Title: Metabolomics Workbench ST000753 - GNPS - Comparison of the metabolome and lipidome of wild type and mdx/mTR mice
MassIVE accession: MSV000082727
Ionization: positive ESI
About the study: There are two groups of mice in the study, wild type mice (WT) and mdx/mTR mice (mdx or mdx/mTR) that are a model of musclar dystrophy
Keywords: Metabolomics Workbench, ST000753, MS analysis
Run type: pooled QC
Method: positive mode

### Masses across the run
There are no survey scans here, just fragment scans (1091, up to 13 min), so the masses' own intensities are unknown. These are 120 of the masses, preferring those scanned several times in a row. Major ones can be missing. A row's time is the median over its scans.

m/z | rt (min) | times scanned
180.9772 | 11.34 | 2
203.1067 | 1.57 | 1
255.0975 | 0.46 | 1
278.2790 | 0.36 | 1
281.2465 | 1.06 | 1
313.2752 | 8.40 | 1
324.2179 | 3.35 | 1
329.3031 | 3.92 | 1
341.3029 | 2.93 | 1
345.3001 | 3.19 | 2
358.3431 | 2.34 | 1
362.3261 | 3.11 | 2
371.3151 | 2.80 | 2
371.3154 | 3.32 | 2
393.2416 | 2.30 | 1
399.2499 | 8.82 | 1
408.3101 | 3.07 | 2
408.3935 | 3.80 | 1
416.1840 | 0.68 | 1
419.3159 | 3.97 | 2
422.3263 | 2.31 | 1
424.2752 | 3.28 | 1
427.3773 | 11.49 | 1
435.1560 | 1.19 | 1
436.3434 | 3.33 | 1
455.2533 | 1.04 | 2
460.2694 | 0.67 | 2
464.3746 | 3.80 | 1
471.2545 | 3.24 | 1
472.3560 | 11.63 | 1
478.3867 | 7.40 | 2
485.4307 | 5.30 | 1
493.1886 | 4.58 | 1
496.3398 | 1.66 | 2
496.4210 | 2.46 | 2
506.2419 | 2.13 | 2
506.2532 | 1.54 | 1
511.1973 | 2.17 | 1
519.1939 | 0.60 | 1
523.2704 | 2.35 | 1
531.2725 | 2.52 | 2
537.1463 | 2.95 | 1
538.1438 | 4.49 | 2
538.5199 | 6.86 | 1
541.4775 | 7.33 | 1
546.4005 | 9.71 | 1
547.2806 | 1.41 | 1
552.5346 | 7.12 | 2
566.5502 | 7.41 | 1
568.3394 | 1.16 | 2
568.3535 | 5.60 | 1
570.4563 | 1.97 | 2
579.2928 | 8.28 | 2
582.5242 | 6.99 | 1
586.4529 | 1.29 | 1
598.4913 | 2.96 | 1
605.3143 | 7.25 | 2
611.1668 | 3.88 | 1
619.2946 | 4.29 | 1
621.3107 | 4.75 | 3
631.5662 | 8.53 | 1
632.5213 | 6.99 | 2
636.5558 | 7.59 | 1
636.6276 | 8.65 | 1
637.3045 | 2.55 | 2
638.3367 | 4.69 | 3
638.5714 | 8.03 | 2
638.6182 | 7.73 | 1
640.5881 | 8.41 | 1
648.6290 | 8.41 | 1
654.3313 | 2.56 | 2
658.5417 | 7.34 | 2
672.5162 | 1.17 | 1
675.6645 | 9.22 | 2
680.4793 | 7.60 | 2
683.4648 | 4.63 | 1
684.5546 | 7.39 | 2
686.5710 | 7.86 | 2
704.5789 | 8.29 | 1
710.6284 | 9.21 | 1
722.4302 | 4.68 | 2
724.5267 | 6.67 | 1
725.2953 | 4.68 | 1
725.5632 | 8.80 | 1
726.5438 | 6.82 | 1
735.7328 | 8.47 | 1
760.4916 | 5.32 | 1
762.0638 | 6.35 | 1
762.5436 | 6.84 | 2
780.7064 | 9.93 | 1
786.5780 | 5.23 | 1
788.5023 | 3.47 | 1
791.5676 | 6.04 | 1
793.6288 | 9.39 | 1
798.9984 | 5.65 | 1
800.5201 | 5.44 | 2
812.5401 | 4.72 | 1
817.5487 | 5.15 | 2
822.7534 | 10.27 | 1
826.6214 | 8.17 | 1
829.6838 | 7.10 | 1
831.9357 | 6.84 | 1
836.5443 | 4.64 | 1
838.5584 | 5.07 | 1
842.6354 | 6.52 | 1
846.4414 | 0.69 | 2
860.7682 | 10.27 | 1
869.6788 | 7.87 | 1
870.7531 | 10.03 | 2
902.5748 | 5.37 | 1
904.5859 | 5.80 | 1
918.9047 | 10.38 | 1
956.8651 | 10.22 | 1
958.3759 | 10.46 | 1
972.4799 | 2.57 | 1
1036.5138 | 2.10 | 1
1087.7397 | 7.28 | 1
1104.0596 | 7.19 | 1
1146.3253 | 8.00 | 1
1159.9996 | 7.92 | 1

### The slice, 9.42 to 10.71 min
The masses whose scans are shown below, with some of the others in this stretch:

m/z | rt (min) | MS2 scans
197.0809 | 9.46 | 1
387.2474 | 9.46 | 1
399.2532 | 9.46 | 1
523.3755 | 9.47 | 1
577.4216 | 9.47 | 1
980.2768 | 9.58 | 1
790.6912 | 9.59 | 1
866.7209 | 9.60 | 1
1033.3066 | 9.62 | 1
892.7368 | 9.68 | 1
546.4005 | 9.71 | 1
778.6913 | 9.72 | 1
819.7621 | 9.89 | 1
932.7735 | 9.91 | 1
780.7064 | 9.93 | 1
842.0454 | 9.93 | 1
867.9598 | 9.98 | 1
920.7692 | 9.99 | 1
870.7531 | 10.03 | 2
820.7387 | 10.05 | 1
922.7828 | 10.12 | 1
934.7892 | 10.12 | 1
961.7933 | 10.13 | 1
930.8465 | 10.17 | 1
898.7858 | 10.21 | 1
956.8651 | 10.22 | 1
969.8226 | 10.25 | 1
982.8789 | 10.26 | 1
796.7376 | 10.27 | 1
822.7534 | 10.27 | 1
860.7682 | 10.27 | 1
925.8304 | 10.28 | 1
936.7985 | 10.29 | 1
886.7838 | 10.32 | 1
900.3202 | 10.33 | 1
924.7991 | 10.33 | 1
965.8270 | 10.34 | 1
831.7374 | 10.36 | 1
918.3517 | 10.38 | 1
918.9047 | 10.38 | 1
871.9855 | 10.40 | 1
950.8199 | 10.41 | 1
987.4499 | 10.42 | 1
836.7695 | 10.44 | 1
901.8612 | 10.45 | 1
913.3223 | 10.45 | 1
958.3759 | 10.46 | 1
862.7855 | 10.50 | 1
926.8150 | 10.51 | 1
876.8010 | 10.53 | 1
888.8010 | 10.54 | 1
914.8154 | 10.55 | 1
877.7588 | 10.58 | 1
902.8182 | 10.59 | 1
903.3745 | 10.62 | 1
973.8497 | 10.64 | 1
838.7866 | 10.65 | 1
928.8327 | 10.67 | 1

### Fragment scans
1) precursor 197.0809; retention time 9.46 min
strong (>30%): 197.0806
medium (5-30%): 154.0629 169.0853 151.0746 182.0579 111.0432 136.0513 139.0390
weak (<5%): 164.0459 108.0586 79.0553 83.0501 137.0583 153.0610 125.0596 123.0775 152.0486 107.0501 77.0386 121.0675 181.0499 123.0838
The ion is C10H13O4+. Confidence 1.00.
Annotated peaks: 77.0386 C6H5+ | 83.0501 C5H7O+ | 107.0501 C7H7O+ | 111.0432 C6H7O2+ | 125.0596 C7H9O2+ | 136.0513 C8H8O2+• | 139.0390 C7H7O3+ | 151.0746 C9H11O2+ | 154.0629 C8H10O3+• | 164.0459 C9H8O3+• | 169.0853 C9H13O3+ | 181.0499 C9H9O4+ | 182.0579 C9H10O4+• | 197.0806 C10H13O4+ (precursor)

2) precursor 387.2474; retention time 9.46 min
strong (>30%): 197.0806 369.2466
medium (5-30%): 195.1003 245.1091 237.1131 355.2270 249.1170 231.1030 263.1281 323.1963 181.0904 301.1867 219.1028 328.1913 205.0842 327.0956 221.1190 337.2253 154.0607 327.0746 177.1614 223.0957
Low-mass fragments fit 154.0607 C6H8N3O2+. Formula: undetermined. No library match.

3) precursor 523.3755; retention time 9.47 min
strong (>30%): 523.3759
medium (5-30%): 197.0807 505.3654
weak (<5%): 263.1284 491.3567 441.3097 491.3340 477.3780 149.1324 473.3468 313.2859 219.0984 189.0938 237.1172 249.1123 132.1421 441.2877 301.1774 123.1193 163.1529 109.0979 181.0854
Precursor loses H2O to 505.3654. Low-mass fragments fit 149.1324 C11H17+. Formula: undetermined. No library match.

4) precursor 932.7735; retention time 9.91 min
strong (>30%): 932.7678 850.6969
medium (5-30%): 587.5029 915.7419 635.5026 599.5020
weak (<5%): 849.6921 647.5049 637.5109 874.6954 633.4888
Best ion formula, uncertain: C60H102NO6+. Confidence 0.88. Class: Glycerolipids. A better scan would help confirm this.
Annotated peaks: 587.5029 C38H67O4+ | 599.5020 C39H67O4+ | 635.5026 C42H67O4+ | 849.6921 C55H93O6+ | 850.6969 C54H92NO6+ | 915.7419 C60H99O6+ | 932.7678 C60H102NO6+ (precursor)

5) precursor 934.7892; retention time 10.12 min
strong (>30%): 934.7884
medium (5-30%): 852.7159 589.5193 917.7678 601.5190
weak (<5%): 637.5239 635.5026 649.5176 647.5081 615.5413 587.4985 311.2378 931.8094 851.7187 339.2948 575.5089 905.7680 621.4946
Ion C60H104NO6+, likely [M+NH4]+ of C60H100O6; structure open. Confidence 0.98.
Annotated peaks: 589.5193 C38H69O4+ | 601.5190 C39H69O4+ | 635.5026 C42H67O4+ | 637.5239 C38H71NO6+• | 649.5176 C43H69O4+ | 852.7159 C55H96O6+• | 934.7884 C60H104NO6+ (precursor)

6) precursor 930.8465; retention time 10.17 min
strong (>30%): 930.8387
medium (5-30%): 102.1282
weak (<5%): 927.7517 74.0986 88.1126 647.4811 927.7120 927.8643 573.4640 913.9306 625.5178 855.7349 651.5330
Low-mass fragments fit 102.1282 C6H16N+, 88.1126 C5H14N+. Formula: undetermined. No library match.

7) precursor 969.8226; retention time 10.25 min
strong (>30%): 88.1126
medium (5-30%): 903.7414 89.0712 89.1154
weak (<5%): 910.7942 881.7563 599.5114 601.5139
Low-mass fragments fit 89.0712 C3H9N2O+, 88.1126 C5H14N+. Formula: undetermined. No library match.

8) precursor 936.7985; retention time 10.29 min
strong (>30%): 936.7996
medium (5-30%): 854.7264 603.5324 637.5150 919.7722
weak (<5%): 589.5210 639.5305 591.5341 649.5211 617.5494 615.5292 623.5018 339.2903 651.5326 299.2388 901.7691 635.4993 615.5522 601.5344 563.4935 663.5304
The ion is C60H106NO6+. Confidence 0.99. Class: Glycerolipids.
Annotated peaks: 299.2388 C21H31O+ | 339.2903 C21H39O3+ | 589.5210 C38H69O4+ | 591.5341 C38H71O4+ | 601.5344 C43H69O+ | 603.5324 C39H71O4+ | 617.5494 C40H73O4+ | 623.5018 C41H67O4+ | 649.5211 C43H69O4+ | 651.5326 C43H71O4+ | 854.7264 C54H96NO6+ | 901.7691 C60H101O5+ | 919.7722 C60H103O6+ | 936.7996 C60H106NO6+ (precursor)

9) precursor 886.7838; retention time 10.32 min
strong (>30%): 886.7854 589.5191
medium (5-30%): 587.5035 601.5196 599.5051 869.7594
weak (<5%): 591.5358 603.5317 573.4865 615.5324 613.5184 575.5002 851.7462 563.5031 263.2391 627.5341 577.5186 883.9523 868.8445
Lipid: TG 53:4 (C56H100O6, [M+NH4]+).
Annotated peaks: 573.4865 C37H65O4+ | 575.5002 C37H67O4+ | 587.5035 C38H67O4+ | 589.5191 C38H69O4+ | 591.5358 C38H71O4+ | 599.5051 C39H67O4+ | 601.5196 C39H69O4+ | 603.5317 C39H71O4+ | 613.5184 C40H69O4+ | 615.5324 C40H71O4+ | 851.7462 C56H99O5+ | 869.7594 C56H101O6+ | 886.7854 C56H104NO6+ (precursor)

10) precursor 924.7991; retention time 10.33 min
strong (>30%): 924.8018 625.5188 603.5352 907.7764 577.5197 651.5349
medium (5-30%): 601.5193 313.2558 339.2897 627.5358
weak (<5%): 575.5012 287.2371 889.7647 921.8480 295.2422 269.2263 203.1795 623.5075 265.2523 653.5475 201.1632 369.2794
Level 3: TG 56:6 | C59H102O6 | [M+NH4]+.
Annotated peaks: 203.1795 C15H23+ | 269.2263 C20H29+ | 287.2371 C20H31O+ | 295.2422 C22H31+ | 339.2897 C21H39O3+ | 575.5012 C37H67O4+ | 577.5197 C37H69O4+ | 601.5193 C39H69O4+ | 603.5352 C39H71O4+ | 623.5075 C41H67O4+ | 625.5188 C41H69O4+ | 627.5358 C41H71O4+ | 651.5349 C43H71O4+ | 889.7647 C59H101O5+ | 907.7764 C59H103O6+ | 924.8018 C59H106NO6+ (precursor)

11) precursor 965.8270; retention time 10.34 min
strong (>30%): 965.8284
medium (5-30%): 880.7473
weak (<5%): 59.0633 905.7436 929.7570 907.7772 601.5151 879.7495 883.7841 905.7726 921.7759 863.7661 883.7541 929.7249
The ion is C61H109N2O6+. This ion alone may not settle the call. Confidence 0.94.
Annotated peaks: 601.5151 C34H69N2O6+ | 883.7841 C56H103N2O5+ | 905.7436 C58H99NO6+• | 907.7772 C59H103O6+ | 965.8284 C61H109N2O6+ (precursor)

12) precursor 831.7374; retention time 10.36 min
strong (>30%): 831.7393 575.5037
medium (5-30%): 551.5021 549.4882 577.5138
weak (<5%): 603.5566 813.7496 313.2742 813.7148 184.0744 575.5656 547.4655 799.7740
Ion C53H99O6+, likely [M+H]+ of C53H98O6; structure open. Confidence 0.96.
Annotated peaks: 313.2742 C19H37O3+ | 549.4882 C35H65O4+ | 551.5021 C35H67O4+ | 575.5037 C37H67O4+ | 603.5566 C36H75O6+ | 831.7393 C53H99O6+ (precursor)

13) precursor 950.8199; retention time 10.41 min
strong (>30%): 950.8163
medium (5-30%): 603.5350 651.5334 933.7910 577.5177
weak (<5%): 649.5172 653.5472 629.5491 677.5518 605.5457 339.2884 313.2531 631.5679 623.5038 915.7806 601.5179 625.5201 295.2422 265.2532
[M+NH4]+ of TG 58:7, C61H104O6 (rule-based lipid annotation).
Annotated peaks: 313.2531 C22H33O+ | 339.2884 C21H39O3+ | 577.5177 C37H69O4+ | 603.5350 C39H71O4+ | 623.5038 C41H67O4+ | 629.5491 C41H73O4+ | 631.5679 C41H75O4+ | 649.5172 C43H69O4+ | 651.5334 C43H71O4+ | 653.5472 C43H73O4+ | 677.5518 C45H73O4+ | 933.7910 C61H105O6+ | 950.8163 C61H108NO6+ (precursor)

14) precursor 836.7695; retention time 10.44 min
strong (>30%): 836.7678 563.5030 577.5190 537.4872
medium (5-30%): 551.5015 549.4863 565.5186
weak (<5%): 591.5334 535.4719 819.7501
[M+NH4]+ of TG 49:1, C52H98O6 (rule-based lipid annotation).
Annotated peaks: 537.4872 C34H65O4+ | 549.4863 C35H65O4+ | 551.5015 C35H67O4+ | 563.5030 C36H67O4+ | 565.5186 C36H69O4+ | 577.5190 C37H69O4+ | 591.5334 C38H71O4+ | 836.7678 C52H102NO6+ (precursor)

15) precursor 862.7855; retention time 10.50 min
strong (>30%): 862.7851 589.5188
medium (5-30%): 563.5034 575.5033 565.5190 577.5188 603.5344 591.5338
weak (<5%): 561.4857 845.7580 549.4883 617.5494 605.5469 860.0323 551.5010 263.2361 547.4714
[M+NH4]+ of TG 51:2, C54H100O6 (rule-based lipid annotation).
Annotated peaks: 549.4883 C35H65O4+ | 561.4857 C36H65O4+ | 563.5034 C36H67O4+ | 565.5190 C36H69O4+ | 575.5033 C37H67O4+ | 577.5188 C37H69O4+ | 589.5188 C38H69O4+ | 591.5338 C38H71O4+ | 603.5344 C39H71O4+ | 845.7580 C54H101O6+ | 862.7851 C54H104NO6+ (precursor)

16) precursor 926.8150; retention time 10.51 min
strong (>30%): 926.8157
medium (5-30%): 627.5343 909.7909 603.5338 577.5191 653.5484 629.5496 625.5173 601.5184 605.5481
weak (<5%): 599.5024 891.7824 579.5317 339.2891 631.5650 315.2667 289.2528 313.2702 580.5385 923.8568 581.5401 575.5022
Level 3: TG 56:5 | C59H104O6 | [M+NH4]+.
Annotated peaks: 289.2528 C20H33O+ | 315.2667 C22H35O+ | 339.2891 C21H39O3+ | 577.5191 C37H69O4+ | 579.5317 C37H71O4+ | 599.5024 C39H67O4+ | 601.5184 C39H69O4+ | 603.5338 C39H71O4+ | 605.5481 C39H73O4+ | 625.5173 C41H69O4+ | 627.5343 C41H71O4+ | 629.5496 C41H73O4+ | 631.5650 C41H75O4+ | 653.5484 C43H73O4+ | 891.7824 C59H103O5+ | 909.7909 C59H105O6+ | 926.8157 C59H108NO6+ (precursor)

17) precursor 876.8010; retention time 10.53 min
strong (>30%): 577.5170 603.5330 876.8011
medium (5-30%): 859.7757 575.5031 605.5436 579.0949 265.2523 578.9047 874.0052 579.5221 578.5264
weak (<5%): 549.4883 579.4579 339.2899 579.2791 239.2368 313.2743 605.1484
triacylglycerol; TG 52:2; C55H102O6; [M+NH4]+.
Annotated peaks: 265.2523 C18H33O+ | 549.4883 C35H65O4+ | 575.5031 C37H67O4+ | 577.5170 C37H69O4+ | 603.5330 C39H71O4+ | 859.7757 C55H103O6+ | 876.8011 C55H106NO6+ (precursor)

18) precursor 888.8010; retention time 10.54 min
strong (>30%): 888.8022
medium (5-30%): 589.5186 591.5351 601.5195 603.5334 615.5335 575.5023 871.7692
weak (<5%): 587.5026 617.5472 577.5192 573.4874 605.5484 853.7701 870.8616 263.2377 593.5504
[M+NH4]+ of TG 53:3, C56H102O6 (rule-based lipid annotation).
Annotated peaks: 573.4874 C37H65O4+ | 575.5023 C37H67O4+ | 577.5192 C37H69O4+ | 587.5026 C38H67O4+ | 589.5186 C38H69O4+ | 591.5351 C38H71O4+ | 601.5195 C39H69O4+ | 603.5334 C39H71O4+ | 615.5335 C40H71O4+ | 617.5472 C40H73O4+ | 888.8022 C56H106NO6+ (precursor)

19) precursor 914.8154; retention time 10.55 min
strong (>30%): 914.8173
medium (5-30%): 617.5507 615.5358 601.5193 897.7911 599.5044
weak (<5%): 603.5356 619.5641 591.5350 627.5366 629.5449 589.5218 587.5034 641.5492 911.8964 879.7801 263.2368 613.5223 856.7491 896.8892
Lipid: TG 55:4 (C58H104O6, [M+NH4]+).
Annotated peaks: 589.5218 C38H69O4+ | 591.5350 C38H71O4+ | 599.5044 C39H67O4+ | 601.5193 C39H69O4+ | 603.5356 C39H71O4+ | 615.5358 C40H71O4+ | 617.5507 C40H73O4+ | 619.5641 C40H75O4+ | 627.5366 C41H71O4+ | 897.7911 C58H105O6+ | 914.8173 C58H108NO6+ (precursor)

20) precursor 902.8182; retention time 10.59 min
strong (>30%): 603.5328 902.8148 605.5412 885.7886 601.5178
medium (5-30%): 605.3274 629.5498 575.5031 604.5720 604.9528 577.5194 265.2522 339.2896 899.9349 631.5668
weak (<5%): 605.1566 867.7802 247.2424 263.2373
The ion is C57H108NO6+. Confidence 1.00. Class: Glycerolipids.
Annotated peaks: 265.2522 C18H33O+ | 339.2896 C21H39O3+ | 575.5031 C37H67O4+ | 577.5194 C37H69O4+ | 601.5178 C39H69O4+ | 603.5328 C39H71O4+ | 605.5412 C38H71NO4+• | 629.5498 C41H73O4+ | 631.5668 C41H75O4+ | 885.7886 C57H105O6+ | 902.8148 C57H108NO6+ (precursor)

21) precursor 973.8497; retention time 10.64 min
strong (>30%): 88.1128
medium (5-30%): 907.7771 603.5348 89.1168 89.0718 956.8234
Low-mass fragments fit 89.0718 C3H9N2O+, 88.1128 C5H14N+. Formula: undetermined. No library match.

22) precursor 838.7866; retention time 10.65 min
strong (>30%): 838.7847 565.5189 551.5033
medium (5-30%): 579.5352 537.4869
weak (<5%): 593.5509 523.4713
Level 3: TG 49:0 | C52H100O6 | [M+NH4]+.
Annotated peaks: 537.4869 C34H65O4+ | 551.5033 C35H67O4+ | 565.5189 C36H69O4+ | 579.5352 C37H71O4+ | 838.7847 C52H104NO6+ (precursor)

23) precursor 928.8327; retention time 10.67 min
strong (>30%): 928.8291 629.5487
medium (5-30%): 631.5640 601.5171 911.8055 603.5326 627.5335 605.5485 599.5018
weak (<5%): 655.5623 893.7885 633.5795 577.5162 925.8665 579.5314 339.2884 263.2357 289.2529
Level 3: TG 56:4 | C59H106O6 | [M+NH4]+.
Annotated peaks: 577.5162 C37H69O4+ | 599.5018 C39H67O4+ | 601.5171 C39H69O4+ | 603.5326 C39H71O4+ | 605.5485 C39H73O4+ | 627.5335 C41H71O4+ | 629.5487 C41H73O4+ | 631.5640 C41H75O4+ | 633.5795 C41H77O4+ | 655.5623 C43H75O4+ | 911.8055 C59H107O6+ | 928.8291 C59H110NO6+ (precursor)

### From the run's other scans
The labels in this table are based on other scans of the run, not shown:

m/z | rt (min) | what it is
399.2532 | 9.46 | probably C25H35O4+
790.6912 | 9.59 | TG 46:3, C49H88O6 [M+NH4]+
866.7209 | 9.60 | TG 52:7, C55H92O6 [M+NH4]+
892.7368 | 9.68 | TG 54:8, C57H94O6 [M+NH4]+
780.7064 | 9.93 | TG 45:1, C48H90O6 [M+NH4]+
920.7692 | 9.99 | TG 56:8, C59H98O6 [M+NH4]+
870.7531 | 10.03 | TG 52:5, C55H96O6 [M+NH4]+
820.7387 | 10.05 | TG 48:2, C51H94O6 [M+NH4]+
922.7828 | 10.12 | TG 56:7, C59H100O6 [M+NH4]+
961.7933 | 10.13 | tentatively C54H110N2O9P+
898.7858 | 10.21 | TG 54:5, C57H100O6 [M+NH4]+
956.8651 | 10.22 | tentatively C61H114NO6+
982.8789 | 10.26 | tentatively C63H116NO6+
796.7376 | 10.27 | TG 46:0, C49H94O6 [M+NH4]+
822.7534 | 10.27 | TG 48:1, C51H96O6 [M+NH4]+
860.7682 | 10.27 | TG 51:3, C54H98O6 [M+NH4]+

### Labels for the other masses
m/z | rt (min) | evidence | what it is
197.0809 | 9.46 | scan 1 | C10H13O4+
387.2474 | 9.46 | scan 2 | no label
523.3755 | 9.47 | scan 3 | no label
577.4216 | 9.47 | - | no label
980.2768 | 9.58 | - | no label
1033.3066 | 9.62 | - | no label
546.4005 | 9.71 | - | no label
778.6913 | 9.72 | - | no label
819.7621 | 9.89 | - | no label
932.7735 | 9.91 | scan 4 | tentatively C60H102NO6+
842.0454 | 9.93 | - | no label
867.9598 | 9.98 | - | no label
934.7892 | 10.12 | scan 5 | probably C60H100O6 [M+NH4]+
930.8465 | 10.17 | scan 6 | no label
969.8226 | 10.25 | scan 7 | no label
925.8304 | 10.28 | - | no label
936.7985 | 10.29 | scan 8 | C60H106NO6+
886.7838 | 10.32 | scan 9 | TG 53:4, C56H100O6 [M+NH4]+
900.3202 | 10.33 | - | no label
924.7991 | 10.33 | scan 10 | TG 56:6, C59H102O6 [M+NH4]+
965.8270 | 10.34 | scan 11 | probably C61H109N2O6+
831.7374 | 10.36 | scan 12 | probably C53H98O6 [M+H]+
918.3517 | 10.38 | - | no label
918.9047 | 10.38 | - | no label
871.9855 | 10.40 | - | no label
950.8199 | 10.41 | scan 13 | TG 58:7, C61H104O6 [M+NH4]+
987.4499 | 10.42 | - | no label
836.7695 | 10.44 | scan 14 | TG 49:1, C52H98O6 [M+NH4]+
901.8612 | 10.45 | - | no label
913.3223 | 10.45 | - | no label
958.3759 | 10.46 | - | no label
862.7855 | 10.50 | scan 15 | TG 51:2, C54H100O6 [M+NH4]+
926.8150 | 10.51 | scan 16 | TG 56:5, C59H104O6 [M+NH4]+
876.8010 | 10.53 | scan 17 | TG 52:2, C55H102O6 [M+NH4]+
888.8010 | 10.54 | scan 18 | TG 53:3, C56H102O6 [M+NH4]+
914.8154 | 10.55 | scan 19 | TG 55:4, C58H104O6 [M+NH4]+
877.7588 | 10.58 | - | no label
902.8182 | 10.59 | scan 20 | C57H108NO6+
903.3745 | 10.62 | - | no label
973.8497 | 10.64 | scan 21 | no label
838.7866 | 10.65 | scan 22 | TG 49:0, C52H100O6 [M+NH4]+
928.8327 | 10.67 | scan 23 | TG 56:4, C59H106O6 [M+NH4]+